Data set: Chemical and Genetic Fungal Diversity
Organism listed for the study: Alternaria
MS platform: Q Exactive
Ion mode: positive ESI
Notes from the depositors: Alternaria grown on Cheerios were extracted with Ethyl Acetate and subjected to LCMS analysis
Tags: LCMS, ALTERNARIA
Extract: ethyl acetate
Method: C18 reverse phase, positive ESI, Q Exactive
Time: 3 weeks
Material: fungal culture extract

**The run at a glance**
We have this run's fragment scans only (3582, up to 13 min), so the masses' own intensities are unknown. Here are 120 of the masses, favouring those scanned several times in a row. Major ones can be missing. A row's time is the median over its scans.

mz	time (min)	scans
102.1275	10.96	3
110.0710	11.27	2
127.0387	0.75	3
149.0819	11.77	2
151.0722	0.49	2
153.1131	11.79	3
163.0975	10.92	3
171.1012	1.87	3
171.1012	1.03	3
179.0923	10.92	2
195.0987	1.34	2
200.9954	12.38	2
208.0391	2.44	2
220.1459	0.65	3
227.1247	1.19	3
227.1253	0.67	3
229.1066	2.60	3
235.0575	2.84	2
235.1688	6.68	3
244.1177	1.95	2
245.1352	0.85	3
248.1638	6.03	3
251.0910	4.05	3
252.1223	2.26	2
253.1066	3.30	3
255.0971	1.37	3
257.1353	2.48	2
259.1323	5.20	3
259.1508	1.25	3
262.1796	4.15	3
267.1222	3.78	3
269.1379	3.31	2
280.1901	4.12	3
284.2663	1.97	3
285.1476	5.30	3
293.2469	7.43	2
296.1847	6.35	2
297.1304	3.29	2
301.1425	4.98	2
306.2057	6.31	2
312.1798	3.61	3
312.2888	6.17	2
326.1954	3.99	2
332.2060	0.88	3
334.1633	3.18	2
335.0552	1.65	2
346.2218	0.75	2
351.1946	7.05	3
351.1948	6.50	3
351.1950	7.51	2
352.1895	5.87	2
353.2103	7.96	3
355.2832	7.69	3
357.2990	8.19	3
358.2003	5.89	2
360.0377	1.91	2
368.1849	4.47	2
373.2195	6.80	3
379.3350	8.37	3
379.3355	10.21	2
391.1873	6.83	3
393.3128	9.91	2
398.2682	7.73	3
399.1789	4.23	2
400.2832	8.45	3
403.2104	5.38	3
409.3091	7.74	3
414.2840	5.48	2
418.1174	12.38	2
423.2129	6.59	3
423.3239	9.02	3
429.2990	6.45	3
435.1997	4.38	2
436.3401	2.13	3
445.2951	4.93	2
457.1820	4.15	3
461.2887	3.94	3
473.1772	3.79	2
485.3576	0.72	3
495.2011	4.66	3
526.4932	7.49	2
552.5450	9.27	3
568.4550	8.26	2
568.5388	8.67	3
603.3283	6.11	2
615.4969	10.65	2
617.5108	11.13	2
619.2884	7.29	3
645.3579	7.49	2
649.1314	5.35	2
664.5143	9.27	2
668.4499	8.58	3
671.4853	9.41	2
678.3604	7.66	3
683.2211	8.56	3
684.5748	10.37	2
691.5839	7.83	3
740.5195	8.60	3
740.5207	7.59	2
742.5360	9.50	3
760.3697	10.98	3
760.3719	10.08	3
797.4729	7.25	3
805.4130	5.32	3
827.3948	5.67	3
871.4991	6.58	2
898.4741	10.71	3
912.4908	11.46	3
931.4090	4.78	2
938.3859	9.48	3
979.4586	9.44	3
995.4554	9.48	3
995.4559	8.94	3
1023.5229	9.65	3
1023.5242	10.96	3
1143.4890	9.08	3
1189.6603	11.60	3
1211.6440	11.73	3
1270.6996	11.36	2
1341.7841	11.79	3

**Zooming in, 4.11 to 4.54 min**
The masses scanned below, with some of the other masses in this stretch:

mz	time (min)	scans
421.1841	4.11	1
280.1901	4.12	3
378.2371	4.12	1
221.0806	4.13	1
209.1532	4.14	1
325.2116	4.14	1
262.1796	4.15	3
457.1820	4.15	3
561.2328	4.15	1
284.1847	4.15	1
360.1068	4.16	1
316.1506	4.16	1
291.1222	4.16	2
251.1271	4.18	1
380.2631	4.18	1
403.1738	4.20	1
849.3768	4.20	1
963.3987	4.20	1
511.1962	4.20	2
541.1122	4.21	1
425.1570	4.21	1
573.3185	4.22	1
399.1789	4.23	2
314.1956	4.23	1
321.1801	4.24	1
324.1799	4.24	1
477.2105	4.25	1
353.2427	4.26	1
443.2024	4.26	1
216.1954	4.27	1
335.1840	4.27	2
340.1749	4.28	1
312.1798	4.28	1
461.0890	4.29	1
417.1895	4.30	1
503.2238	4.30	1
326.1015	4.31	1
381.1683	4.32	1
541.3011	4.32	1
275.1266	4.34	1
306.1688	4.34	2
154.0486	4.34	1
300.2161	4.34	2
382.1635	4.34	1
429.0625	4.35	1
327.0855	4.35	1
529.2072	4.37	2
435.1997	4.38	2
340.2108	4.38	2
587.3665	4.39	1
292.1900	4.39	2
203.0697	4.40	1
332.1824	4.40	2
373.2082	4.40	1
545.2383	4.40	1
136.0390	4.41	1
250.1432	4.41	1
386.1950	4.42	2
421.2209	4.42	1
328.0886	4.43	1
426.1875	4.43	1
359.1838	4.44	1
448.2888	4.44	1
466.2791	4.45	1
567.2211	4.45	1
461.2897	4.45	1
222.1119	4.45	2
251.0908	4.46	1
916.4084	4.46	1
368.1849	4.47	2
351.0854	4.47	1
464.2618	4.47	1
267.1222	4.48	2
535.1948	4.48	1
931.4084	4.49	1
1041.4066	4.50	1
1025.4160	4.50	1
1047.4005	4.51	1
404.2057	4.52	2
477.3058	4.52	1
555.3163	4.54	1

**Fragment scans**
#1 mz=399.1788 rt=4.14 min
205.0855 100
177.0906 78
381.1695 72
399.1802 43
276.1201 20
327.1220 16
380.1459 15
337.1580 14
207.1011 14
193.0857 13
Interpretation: Ion C23H27O6+, likely [M+H]+ of C23H26O6; structure open. Confidence 0.71.
Assigned peaks: 399.1802 C23H27O6+ (precursor); 381.1695 C23H25O5+ (loss of H2O); 327.1220 C19H19O5+ (loss of C4H8O); 207.1011 C12H15O3+; 205.0855 C12H13O3+; 193.0857 C11H13O3+; 177.0906 C11H13O2+

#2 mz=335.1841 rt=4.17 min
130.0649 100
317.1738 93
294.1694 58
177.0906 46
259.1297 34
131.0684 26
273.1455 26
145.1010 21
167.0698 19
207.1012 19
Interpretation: Tentative composition C19H27O5+.

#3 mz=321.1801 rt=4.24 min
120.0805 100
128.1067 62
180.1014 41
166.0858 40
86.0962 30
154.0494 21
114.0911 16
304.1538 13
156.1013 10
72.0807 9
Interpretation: Ion formula C17H25N2O4+; adduct and structure open. Confidence 1.00. Likely class: Carboxylic acids and derivatives.
Assigned peaks: 304.1538 C17H22NO4+ (loss of NH3); 180.1014 C10H14NO2+; 166.0858 C9H12NO2+; 156.1013 C8H14NO2+; 154.0494 C7H8NO3+; 128.1067 C7H14NO+; 120.0805 C8H10N+; 114.0911 C6H12NO+; 86.0962 C5H12N+; 72.0807 C4H10N+

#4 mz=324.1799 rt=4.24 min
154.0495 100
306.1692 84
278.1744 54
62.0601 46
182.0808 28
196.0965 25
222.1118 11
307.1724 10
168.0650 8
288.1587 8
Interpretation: Ion C17H26NO5+, likely [M+H]+ of C17H25NO5; structure open. Confidence 0.97.
Assigned peaks: 306.1692 C17H24NO4+ (loss of H2O); 288.1587 C17H22NO3+ (loss of 2 H2O); 278.1744 C16H24NO3+ (loss of CH2O2); 222.1118 C12H16NO3+; 196.0965 C10H14NO3+; 182.0808 C9H12NO3+; 168.0650 C8H10NO3+; 154.0495 C7H8NO3+; 62.0601 C2H8NO+

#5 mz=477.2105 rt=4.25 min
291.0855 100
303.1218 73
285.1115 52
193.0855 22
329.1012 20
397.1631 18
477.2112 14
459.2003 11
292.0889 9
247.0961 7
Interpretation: Ion formula C25H33O9+; adduct and structure open. Confidence 0.91.
Candidates for C25H32O9 [M+H]+, with the chance of each: 5% CC=C(C)C(=O)OC1C(=O)OC2CC3C(C)=CC(=O)C(O)C3(C)C3C4(O)OCC23C1C(C)C4O; 4% CC(C)=CC(=O)OC1C(=O)OC2CC3C(C)=CC(=O)C(O)C3(C)C3C4(O)OCC23C1C(C)C4O; 3% CC=C(C)C(=O)OC1C2C(C)=CC(=O)C(O)C2(C)C2C3(O)OCC24C(CC(=O)OC14)C(C)C3O; 88% not listed
Assigned peaks: 477.2112 C25H33O9+ (precursor); 459.2003 C25H31O8+ (loss of H2O); 397.1631 C23H25O6+; 329.1012 C18H17O6+; 303.1218 C17H19O5+; 291.0855 C15H15O6+; 285.1115 C17H17O4+; 247.0961 C14H15O4+; 193.0855 C11H13O3+

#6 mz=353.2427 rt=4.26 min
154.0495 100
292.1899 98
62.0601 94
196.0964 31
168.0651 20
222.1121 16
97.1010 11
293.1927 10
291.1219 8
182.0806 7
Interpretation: Tentative composition C19H33N2O4+. This scan alone may not settle the call. Confidence 0.68.
Assigned peaks: 292.1899 C17H26NO3+ (loss of C2H7NO); 222.1121 C12H16NO3+; 196.0964 C10H14NO3+; 182.0806 C9H12NO3+; 168.0651 C8H10NO3+; 154.0495 C7H8NO3+; 97.1010 C7H13+; 62.0601 C2H8NO+

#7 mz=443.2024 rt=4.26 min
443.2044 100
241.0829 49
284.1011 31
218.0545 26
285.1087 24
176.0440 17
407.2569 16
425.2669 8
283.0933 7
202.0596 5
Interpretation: Ranked ion formulas (unconfirmed): C23H32NaO7+ 0.20. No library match.

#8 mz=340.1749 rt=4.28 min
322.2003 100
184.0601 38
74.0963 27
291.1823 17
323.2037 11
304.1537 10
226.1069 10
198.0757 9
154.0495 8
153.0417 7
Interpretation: Tentative composition C17H26NO6+. This scan alone may not settle the call. Some main peaks are unassigned, so the spectrum may be mixed.

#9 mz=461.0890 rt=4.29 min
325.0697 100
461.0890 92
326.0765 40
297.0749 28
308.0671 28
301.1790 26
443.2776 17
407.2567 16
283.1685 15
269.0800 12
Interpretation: Tentative composition C22H21O9S+. Confidence 0.58.
Assigned peaks: 461.0890 C22H21O9S+ (precursor); 326.0765 C18H14O6+•; 325.0697 C18H13O6+; 308.0671 C18H12O5+•; 297.0749 C17H13O5+; 269.0800 C16H13O4+

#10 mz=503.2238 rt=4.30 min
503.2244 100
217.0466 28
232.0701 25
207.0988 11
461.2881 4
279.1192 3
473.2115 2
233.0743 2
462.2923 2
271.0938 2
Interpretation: Ion C25H36NaO9+, likely [M+Na]+ of C25H36O9; structure open. Confidence 0.98.
Assigned peaks: 503.2244 C25H36NaO9+ (precursor); 279.1192 C13H20NaO5+; 271.0938 C14H16NaO4+; 232.0701 C11H13NaO4+•; 217.0466 C10H10NaO4+; 207.0988 C10H16NaO3+

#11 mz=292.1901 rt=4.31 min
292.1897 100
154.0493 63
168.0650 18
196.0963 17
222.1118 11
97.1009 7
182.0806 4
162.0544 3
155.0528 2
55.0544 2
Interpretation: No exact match. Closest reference: 2-hydroxy-6,6a,8,10-tetramethyl-6,7,8,9,10,10a-hexahydroisochromeno[4,3-c]pyridin-1-one, CC1CC(C)C2c3c(ccn(O)c3=O)OC(C)C2(C)C1 ([M+H]+ 278.1751), shifted by +14.0157 (+CH2). 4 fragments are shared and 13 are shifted. Formula C17H25NO3, [M+H]+. Likely change: one more CH2 (methylated form or homolog). The formula is firmer than the structure.
Assigned peaks: 292.1897 C17H26NO3+ (precursor); 222.1118 C12H16NO3+ (loss of C5H10); 196.0963 C10H14NO3+ (loss of C7H12); 182.0806 C9H12NO3+; 168.0650 C8H10NO3+; 162.0544 C9H8NO2+; 154.0493 C7H8NO3+

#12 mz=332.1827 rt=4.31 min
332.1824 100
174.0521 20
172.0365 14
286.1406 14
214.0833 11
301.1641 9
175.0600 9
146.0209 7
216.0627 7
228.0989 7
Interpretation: Tentative composition C17H27NNaO4+. This scan alone may not settle the call. Confidence 0.73.
Assigned peaks: 332.1824 C17H27NNaO4+ (precursor); 301.1641 C16H24NNaO3+•; 286.1406 C15H21NNaO3+ (loss of C2H6O); 228.0989 C12H15NNaO2+; 216.0627 C10H11NNaO3+; 214.0833 C11H13NNaO2+; 175.0600 C8H10NNaO2+•; 174.0521 C8H9NNaO2+; 172.0365 C8H7NNaO2+; 146.0209 C6H5NNaO2+

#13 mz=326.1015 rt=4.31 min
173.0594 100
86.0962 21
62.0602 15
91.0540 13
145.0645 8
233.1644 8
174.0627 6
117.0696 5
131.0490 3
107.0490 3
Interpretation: [M+H]+ of C18H15NO5; best candidate, uncertain: Avenanthramide O, O=C(C=CC=Cc1ccc(O)cc1)Nc1ccc(O)cc1C(=O)O. Confidence 0.64. Likely class: Benzene and substituted derivatives.
Candidates for C18H15NO5 [M+H]+, with the chance of each: 64% Avenanthramide O, O=C(C=CC=Cc1ccc(O)cc1)Nc1ccc(O)cc1C(=O)O; 36% not listed
Assigned peaks: 173.0594 C11H9O2+; 145.0645 C10H9O+; 117.0696 C9H9+; 91.0540 C7H7+; 62.0602 C2H8NO+

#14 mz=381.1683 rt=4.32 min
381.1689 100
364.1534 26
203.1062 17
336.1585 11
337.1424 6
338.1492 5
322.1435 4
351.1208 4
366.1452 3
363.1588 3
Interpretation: Ion formula C23H25O5+; adduct and structure open. Another ion of the same compound would help confirm this.

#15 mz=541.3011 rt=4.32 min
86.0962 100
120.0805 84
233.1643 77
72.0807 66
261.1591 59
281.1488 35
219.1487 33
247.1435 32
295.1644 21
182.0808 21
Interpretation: Ion C29H41N4O6+, likely [M+H]+ of C29H40N4O6; structure open. Confidence 1.00.
Candidates for C29H40N4O6 [M+H]+, with the chance of each: 17% CCC(C)C(N)C(=O)NC(Cc1ccccc1)C(=O)NC(C(=O)NC(Cc1ccc(O)cc1)C(=O)O)C(C)C (in silico); 83% not listed
Assigned peaks: 295.1644 C15H23N2O4+; 281.1488 C14H21N2O4+; 261.1591 C15H21N2O2+; 247.1435 C14H19N2O2+; 233.1643 C14H21N2O+; 219.1487 C13H19N2O+; 182.0808 C9H12NO3+; 120.0805 C8H10N+; 86.0962 C5H12N+; 72.0807 C4H10N+

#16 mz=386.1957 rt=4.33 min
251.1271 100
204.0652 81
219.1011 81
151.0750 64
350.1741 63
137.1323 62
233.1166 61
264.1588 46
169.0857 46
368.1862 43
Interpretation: Ion formula C22H28NO5+; adduct and structure open. Confidence 1.00.
Assigned peaks: 368.1862 C22H26NO4+ (loss of H2O); 350.1741 C22H24NO3+ (loss of 2 H2O); 264.1588 C15H22NO3+; 251.1271 C14H19O4+; 233.1166 C14H17O3+; 219.1011 C13H15O3+; 204.0652 C11H10NO3+; 169.0857 C9H13O3+; 151.0750 C9H11O2+; 137.1323 C10H17+

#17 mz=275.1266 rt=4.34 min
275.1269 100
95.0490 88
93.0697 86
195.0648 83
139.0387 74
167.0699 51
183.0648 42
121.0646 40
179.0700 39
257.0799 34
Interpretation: Ion formula C16H19O4+; adduct and structure open. Confidence 0.99.
Assigned peaks: 275.1269 C16H19O4+ (precursor); 195.0648 C10H11O4+ (loss of C6H8); 183.0648 C9H11O4+ (loss of C7H8); 179.0700 C10H11O3+ (loss of C6H8O); 167.0699 C9H11O3+; 139.0387 C7H7O3+; 121.0646 C8H9O+; 95.0490 C6H7O+; 93.0697 C7H9+

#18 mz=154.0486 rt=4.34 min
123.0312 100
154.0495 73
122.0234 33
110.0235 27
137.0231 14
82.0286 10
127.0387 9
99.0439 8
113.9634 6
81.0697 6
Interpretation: Ion C7H8NO3+, likely [M+H]+ of C7H7NO3; structure open. Confidence 0.83.
Assigned peaks: 154.0495 C7H8NO3+ (precursor); 137.0231 C7H5O3+ (loss of NH3); 127.0387 C6H7O3+ (loss of HCN); 123.0312 C6H5NO2+•; 122.0234 C6H4NO2+ (loss of CH4O); 110.0235 C5H4NO2+ (loss of C2H4O); 99.0439 C5H7O2+ (loss of C2HNO); 82.0286 C4H4NO+ (loss of C3H4O2)

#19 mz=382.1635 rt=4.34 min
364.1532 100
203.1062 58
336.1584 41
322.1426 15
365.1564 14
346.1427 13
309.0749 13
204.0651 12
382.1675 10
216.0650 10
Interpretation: Ion C22H24NO5+, likely [M+H]+ of C22H23NO5; structure open. Confidence 0.84.
Assigned peaks: 382.1675 C22H24NO5+ (precursor); 364.1532 C22H22NO4+ (loss of H2O); 346.1427 C22H20NO3+ (loss of 2 H2O); 336.1584 C21H22NO3+ (loss of CH2O2); 322.1426 C20H20NO3+ (loss of C2H4O2); 309.0749 C18H13O5+ (loss of C4H11N); 216.0650 C12H10NO3+; 204.0651 C11H10NO3+; 203.1062 C13H15O2+

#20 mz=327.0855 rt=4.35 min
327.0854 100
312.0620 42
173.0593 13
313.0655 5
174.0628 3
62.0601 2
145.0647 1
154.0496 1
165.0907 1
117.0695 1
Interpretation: Ion C18H15O6+, likely [M+H]+ of C18H14O6; structure open. Confidence 0.92.
Assigned peaks: 327.0854 C18H15O6+ (precursor); 312.0620 C17H12O6+•; 173.0593 C11H9O2+

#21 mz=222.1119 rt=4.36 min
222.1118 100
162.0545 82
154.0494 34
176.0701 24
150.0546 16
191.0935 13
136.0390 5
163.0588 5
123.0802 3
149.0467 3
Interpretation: Ion formula C12H16NO3+; adduct and structure open. Confidence 1.00.
Assigned peaks: 222.1118 C12H16NO3+ (precursor); 191.0935 C11H13NO2+•; 176.0701 C10H10NO2+ (loss of C2H6O); 162.0545 C9H8NO2+ (loss of C3H8O); 154.0494 C7H8NO3+ (loss of C5H8); 150.0546 C8H8NO2+ (loss of C4H8O); 136.0390 C7H6NO2+ (loss of C5H10O); 123.0802 C8H11O+ (loss of C4H5NO2)

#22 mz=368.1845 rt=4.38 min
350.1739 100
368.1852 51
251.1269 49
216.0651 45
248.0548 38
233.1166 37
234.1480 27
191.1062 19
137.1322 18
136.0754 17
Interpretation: Ion formula C22H26NO4+; adduct and structure open. Possibly formed in the source. Confidence 1.00.
Assigned peaks: 368.1852 C22H26NO4+ (precursor); 350.1739 C22H24NO3+ (loss of H2O); 251.1269 C14H19O4+; 234.1480 C14H20NO2+; 233.1166 C14H17O3+; 216.0651 C12H10NO3+; 191.1062 C12H15O2+; 137.1322 C10H17+; 136.0754 C8H10NO+

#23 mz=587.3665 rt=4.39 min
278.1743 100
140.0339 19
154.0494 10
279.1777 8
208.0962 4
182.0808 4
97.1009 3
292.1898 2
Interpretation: Tentative composition C33H51N2O7+. Confidence 0.51.
Assigned peaks: 278.1743 C16H24NO3+; 208.0962 C11H14NO3+; 154.0494 C7H8NO3+; 140.0339 C6H6NO3+

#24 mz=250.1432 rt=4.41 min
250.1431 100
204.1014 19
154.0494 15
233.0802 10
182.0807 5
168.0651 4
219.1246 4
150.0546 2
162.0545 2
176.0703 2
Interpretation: Ion formula C14H20NO3+; adduct and structure open. Confidence 1.00.
Assigned peaks: 250.1431 C14H20NO3+ (precursor); 219.1246 C13H17NO2+•; 204.1014 C12H14NO2+ (loss of C2H6O); 182.0807 C9H12NO3+ (loss of C5H8); 176.0703 C10H10NO2+ (loss of C4H10O); 168.0651 C8H10NO3+ (loss of C6H10); 162.0545 C9H8NO2+ (loss of C5H12O); 154.0494 C7H8NO3+ (loss of C7H12); 150.0546 C8H8NO2+

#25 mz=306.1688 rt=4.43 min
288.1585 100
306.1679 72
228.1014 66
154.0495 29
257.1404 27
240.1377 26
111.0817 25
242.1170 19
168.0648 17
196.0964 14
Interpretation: Tentative composition C17H24NO4+. Confidence 0.89.
Assigned peaks: 306.1679 C17H24NO4+ (precursor); 288.1585 C17H22NO3+ (loss of H2O); 257.1404 C16H19NO2+•; 242.1170 C15H16NO2+; 240.1377 C16H18NO+; 228.1014 C14H14NO2+; 196.0964 C10H14NO3+; 168.0648 C8H10NO3+; 154.0495 C7H8NO3+

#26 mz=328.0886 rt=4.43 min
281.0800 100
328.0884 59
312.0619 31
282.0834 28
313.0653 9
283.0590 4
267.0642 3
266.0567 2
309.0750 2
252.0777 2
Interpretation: Ion C18H15O6+, likely [M+H]+ of C18H14O6; structure open. What was isolated is the M+1 isotope of that ion. Confidence 0.80.

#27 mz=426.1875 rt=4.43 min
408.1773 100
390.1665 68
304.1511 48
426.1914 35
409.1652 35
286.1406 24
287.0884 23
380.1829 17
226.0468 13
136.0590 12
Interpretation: Ion C22H29NNaO6+, likely [M+Na]+ of C22H29NO6; structure open. Another ion of the same compound would help confirm this. Confidence 0.92.
Assigned peaks: 426.1914 C22H29NNaO6+ (precursor); 408.1773 C22H27NNaO5+ (loss of H2O); 380.1829 C21H27NNaO4+ (loss of CH2O2); 304.1511 C15H23NNaO4+; 287.0884 C14H16NaO5+; 286.1406 C15H21NNaO3+; 226.0468 C11H9NNaO3+

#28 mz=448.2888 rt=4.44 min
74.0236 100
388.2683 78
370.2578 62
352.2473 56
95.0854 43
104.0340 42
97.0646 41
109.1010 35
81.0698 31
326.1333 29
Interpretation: Tentative composition C22H42NO8+. Confidence 0.61.
Assigned peaks: 388.2683 C20H38NO6+ (loss of C2H4O2); 370.2578 C20H36NO5+ (loss of C2H6O3); 352.2473 C20H34NO4+; 109.1010 C8H13+; 104.0340 C3H6NO3+; 97.0646 C6H9O+; 95.0854 C7H11+; 81.0698 C6H9+; 74.0236 C2H4NO2+

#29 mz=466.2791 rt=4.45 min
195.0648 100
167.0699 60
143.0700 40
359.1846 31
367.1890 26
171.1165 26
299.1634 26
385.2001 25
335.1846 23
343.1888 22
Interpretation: Ion C25H40NO7+, likely [M+NH4]+ of C25H36O7; structure open. Confidence 0.81.
Candidates for C25H36O7 [M+NH4]+, with the chance of each: 38% COc1cc(C(=O)OC2CC(C)=CCCC3(C)OC3C(O)C2C(C)C)cc(OC)c1OC; 21% COc1cc(C(=O)OC2C=C(C)CCC3OC3(C)CC(O)C2C(C)C)cc(OC)c1OC; 5% COc1cc(C(=O)OC2CC3(C)OC3CCC(C)=CC(O)C2C(C)C)cc(OC)c1OC; 5% COc1cc(C(=O)OC2C(C(C)C)C(O)CC(C)=CCCC3(C)OC23)cc(OC)c1OC; 31% not listed
Assigned peaks: 385.2001 C23H29O5+; 367.1890 C23H27O4+; 335.1846 C19H27O5+; 195.0648 C10H11O4+; 171.1165 C13H15+; 167.0699 C9H11O3+; 143.0700 C7H11O3+

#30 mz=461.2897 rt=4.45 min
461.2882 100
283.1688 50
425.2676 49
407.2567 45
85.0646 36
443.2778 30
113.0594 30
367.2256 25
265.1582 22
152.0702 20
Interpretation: Ion C27H41O6+, likely [M+H]+ of C27H40O6; structure open. Confidence 0.73.
Assigned peaks: 461.2882 C27H41O6+ (precursor); 443.2778 C27H39O5+ (loss of H2O); 425.2676 C27H37O4+ (loss of 2 H2O); 407.2567 C27H35O3+ (loss of 3 H2O); 367.2256 C24H31O3+; 283.1688 C19H23O2+; 113.0594 C6H9O2+; 85.0646 C5H9O+

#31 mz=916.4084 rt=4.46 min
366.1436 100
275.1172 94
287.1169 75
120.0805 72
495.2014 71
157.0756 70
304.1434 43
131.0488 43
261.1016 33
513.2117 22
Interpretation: By mass alone: 157.0756 C10H9N2+, 120.0805 C8H10N+. Commonly read as 120.0805 (phenylalanine immonium), though other structures fit. No confident formula. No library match.

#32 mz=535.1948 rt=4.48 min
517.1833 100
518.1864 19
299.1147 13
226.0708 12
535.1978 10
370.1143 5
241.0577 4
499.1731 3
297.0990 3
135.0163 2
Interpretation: Tentative composition C29H28N4NaO5+. Confidence 0.51.
Assigned peaks: 535.1978 C29H28N4NaO5+ (precursor); 517.1833 C29H26N4NaO4+ (loss of H2O); 370.1143 C20H17N3NaO3+; 299.1147 C18H16N2NaO+; 226.0708 C10H12NO5+

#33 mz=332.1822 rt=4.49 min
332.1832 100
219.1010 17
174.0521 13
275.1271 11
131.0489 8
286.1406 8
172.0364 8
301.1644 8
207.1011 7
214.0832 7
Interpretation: Tentative composition C17H27NNaO4+. Confidence 0.85.
Assigned peaks: 332.1832 C17H27NNaO4+ (precursor); 301.1644 C16H24NNaO3+•; 286.1406 C15H21NNaO3+ (loss of C2H6O); 219.1010 C13H15O3+; 214.0832 C11H13NNaO2+; 207.1011 C12H15O3+; 174.0521 C8H9NNaO2+; 172.0364 C8H7NNaO2+; 131.0489 C9H7O+

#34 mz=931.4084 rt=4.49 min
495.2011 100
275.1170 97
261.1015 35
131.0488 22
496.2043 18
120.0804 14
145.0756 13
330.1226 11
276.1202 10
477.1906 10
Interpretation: By mass alone: 145.0756 C9H9N2+, 120.0804 C8H10N+. No confident formula. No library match.

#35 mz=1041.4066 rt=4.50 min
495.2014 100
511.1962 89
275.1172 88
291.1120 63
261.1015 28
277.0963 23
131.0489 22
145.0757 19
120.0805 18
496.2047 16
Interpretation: By mass alone: 145.0757 C9H9N2+, 120.0805 C8H10N+. Commonly read as 120.0805 (phenylalanine immonium), though other structures fit. No confident formula. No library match.

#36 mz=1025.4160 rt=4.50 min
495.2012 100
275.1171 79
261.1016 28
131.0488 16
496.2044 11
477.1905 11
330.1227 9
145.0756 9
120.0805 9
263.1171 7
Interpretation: By mass alone: 145.0756 C9H9N2+, 120.0805 C8H10N+. No confident formula. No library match.

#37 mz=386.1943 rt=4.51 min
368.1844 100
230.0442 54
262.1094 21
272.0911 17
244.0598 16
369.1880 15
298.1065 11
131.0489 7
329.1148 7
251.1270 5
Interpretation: Ion C22H28NO5+, likely [M+H]+ of C22H27NO5; structure open. Confidence 0.98.
Assigned peaks: 368.1844 C22H26NO4+ (loss of H2O); 298.1065 C17H16NO4+ (loss of C5H12O); 272.0911 C15H14NO4+; 251.1270 C14H19O4+; 244.0598 C13H10NO4+; 230.0442 C12H8NO4+; 131.0489 C9H7O+

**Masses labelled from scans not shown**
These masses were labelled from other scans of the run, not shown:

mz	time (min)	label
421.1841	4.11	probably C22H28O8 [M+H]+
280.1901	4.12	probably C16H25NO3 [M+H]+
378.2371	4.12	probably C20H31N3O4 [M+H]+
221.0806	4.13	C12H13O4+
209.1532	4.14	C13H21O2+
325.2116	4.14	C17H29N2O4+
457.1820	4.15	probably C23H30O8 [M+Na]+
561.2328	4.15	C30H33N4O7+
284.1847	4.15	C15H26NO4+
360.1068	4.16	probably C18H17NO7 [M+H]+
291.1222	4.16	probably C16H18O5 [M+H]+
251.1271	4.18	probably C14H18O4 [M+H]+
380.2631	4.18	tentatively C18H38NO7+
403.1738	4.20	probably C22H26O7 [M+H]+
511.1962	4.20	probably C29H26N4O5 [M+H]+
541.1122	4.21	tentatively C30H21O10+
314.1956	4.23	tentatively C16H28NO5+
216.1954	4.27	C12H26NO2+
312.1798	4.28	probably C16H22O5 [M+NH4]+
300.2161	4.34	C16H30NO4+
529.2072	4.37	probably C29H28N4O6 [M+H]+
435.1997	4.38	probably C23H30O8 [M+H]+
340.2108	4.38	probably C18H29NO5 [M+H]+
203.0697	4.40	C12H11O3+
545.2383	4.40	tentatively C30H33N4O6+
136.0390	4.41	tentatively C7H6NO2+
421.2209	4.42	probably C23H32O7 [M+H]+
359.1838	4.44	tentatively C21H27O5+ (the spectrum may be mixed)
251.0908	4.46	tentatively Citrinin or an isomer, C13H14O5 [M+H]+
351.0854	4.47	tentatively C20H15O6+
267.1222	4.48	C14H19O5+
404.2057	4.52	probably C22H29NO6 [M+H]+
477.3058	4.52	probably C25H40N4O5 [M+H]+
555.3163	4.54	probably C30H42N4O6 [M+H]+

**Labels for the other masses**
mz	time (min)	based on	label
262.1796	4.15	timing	probably [M+H-H2O]+ of the molecule that gives 280.1901 (C16H25NO3)
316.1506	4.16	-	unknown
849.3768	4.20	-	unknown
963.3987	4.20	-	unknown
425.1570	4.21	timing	probably [M+Na]+ of the molecule that gives 403.1738 (C22H26O7)
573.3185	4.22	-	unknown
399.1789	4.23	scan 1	probably C23H26O6 [M+H]+
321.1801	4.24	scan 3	C17H25N2O4+
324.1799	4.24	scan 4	probably C17H25NO5 [M+H]+
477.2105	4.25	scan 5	C25H33O9+
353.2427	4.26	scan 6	tentatively C19H33N2O4+
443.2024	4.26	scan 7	unknown
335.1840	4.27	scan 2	tentatively C19H27O5+
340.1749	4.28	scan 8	tentatively C17H26NO6+ (the spectrum may be mixed)
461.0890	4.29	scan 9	tentatively C22H21O9S+
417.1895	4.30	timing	probably [M+H-H2O]+ of the molecule that gives 435.1997 (C23H30O8)
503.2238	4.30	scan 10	probably C25H36O9 [M+Na]+
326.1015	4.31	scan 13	tentatively Avenanthramide O, C18H15NO5 [M+H]+
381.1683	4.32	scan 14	probably C23H25O5+
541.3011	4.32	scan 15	probably C29H40N4O6 [M+H]+
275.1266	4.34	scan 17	C16H19O4+
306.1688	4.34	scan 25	tentatively C17H24NO4+
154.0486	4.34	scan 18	probably C7H7NO3 [M+H]+
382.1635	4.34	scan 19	probably C22H23NO5 [M+H]+
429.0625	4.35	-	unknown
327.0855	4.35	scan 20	probably C18H14O6 [M+H]+
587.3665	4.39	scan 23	tentatively C33H51N2O7+
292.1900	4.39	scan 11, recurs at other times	probably C17H25NO3 [M+H]+ (perhaps background, or a peak's tail)
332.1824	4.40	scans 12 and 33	tentatively C17H27NNaO4+
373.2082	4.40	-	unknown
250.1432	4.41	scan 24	C14H20NO3+
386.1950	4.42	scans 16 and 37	probably C22H27NO5 [M+H]+
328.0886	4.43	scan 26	perhaps an isotope peak of C18H15O6+
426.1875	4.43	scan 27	probably C22H29NO6 [M+Na]+
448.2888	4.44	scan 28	tentatively C22H42NO8+
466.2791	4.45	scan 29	probably C25H36O7 [M+NH4]+
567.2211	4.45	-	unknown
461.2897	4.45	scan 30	probably C27H40O6 [M+H]+
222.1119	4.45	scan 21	C12H16NO3+
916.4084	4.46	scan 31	unknown
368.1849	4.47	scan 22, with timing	probably [M+H-H2O]+ of the molecule that gives 386.1950 (C22H27NO5)
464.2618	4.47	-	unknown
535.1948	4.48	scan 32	tentatively C29H28N4NaO5+
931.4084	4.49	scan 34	unknown
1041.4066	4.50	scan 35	unknown
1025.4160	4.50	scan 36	unknown
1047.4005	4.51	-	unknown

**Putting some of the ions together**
- At 4.12 min, 2 masses probably come from one molecule, C16H25NO3: 280.1901 [M+H]+ and 262.1796 [M+H-H2O]+.
- At 4.20 min, 2 masses probably come from one molecule, C22H26O7: 403.1738 [M+H]+ and 425.1570 [M+Na]+.
- At 4.38 min, 2 masses probably come from one molecule, C23H30O8: 435.1997 [M+H]+ and 417.1895 [M+H-H2O]+.
- At 4.42 min, 2 masses probably come from one molecule, C22H27NO5: 386.1950 [M+H]+ and 368.1849 [M+H-H2O]+.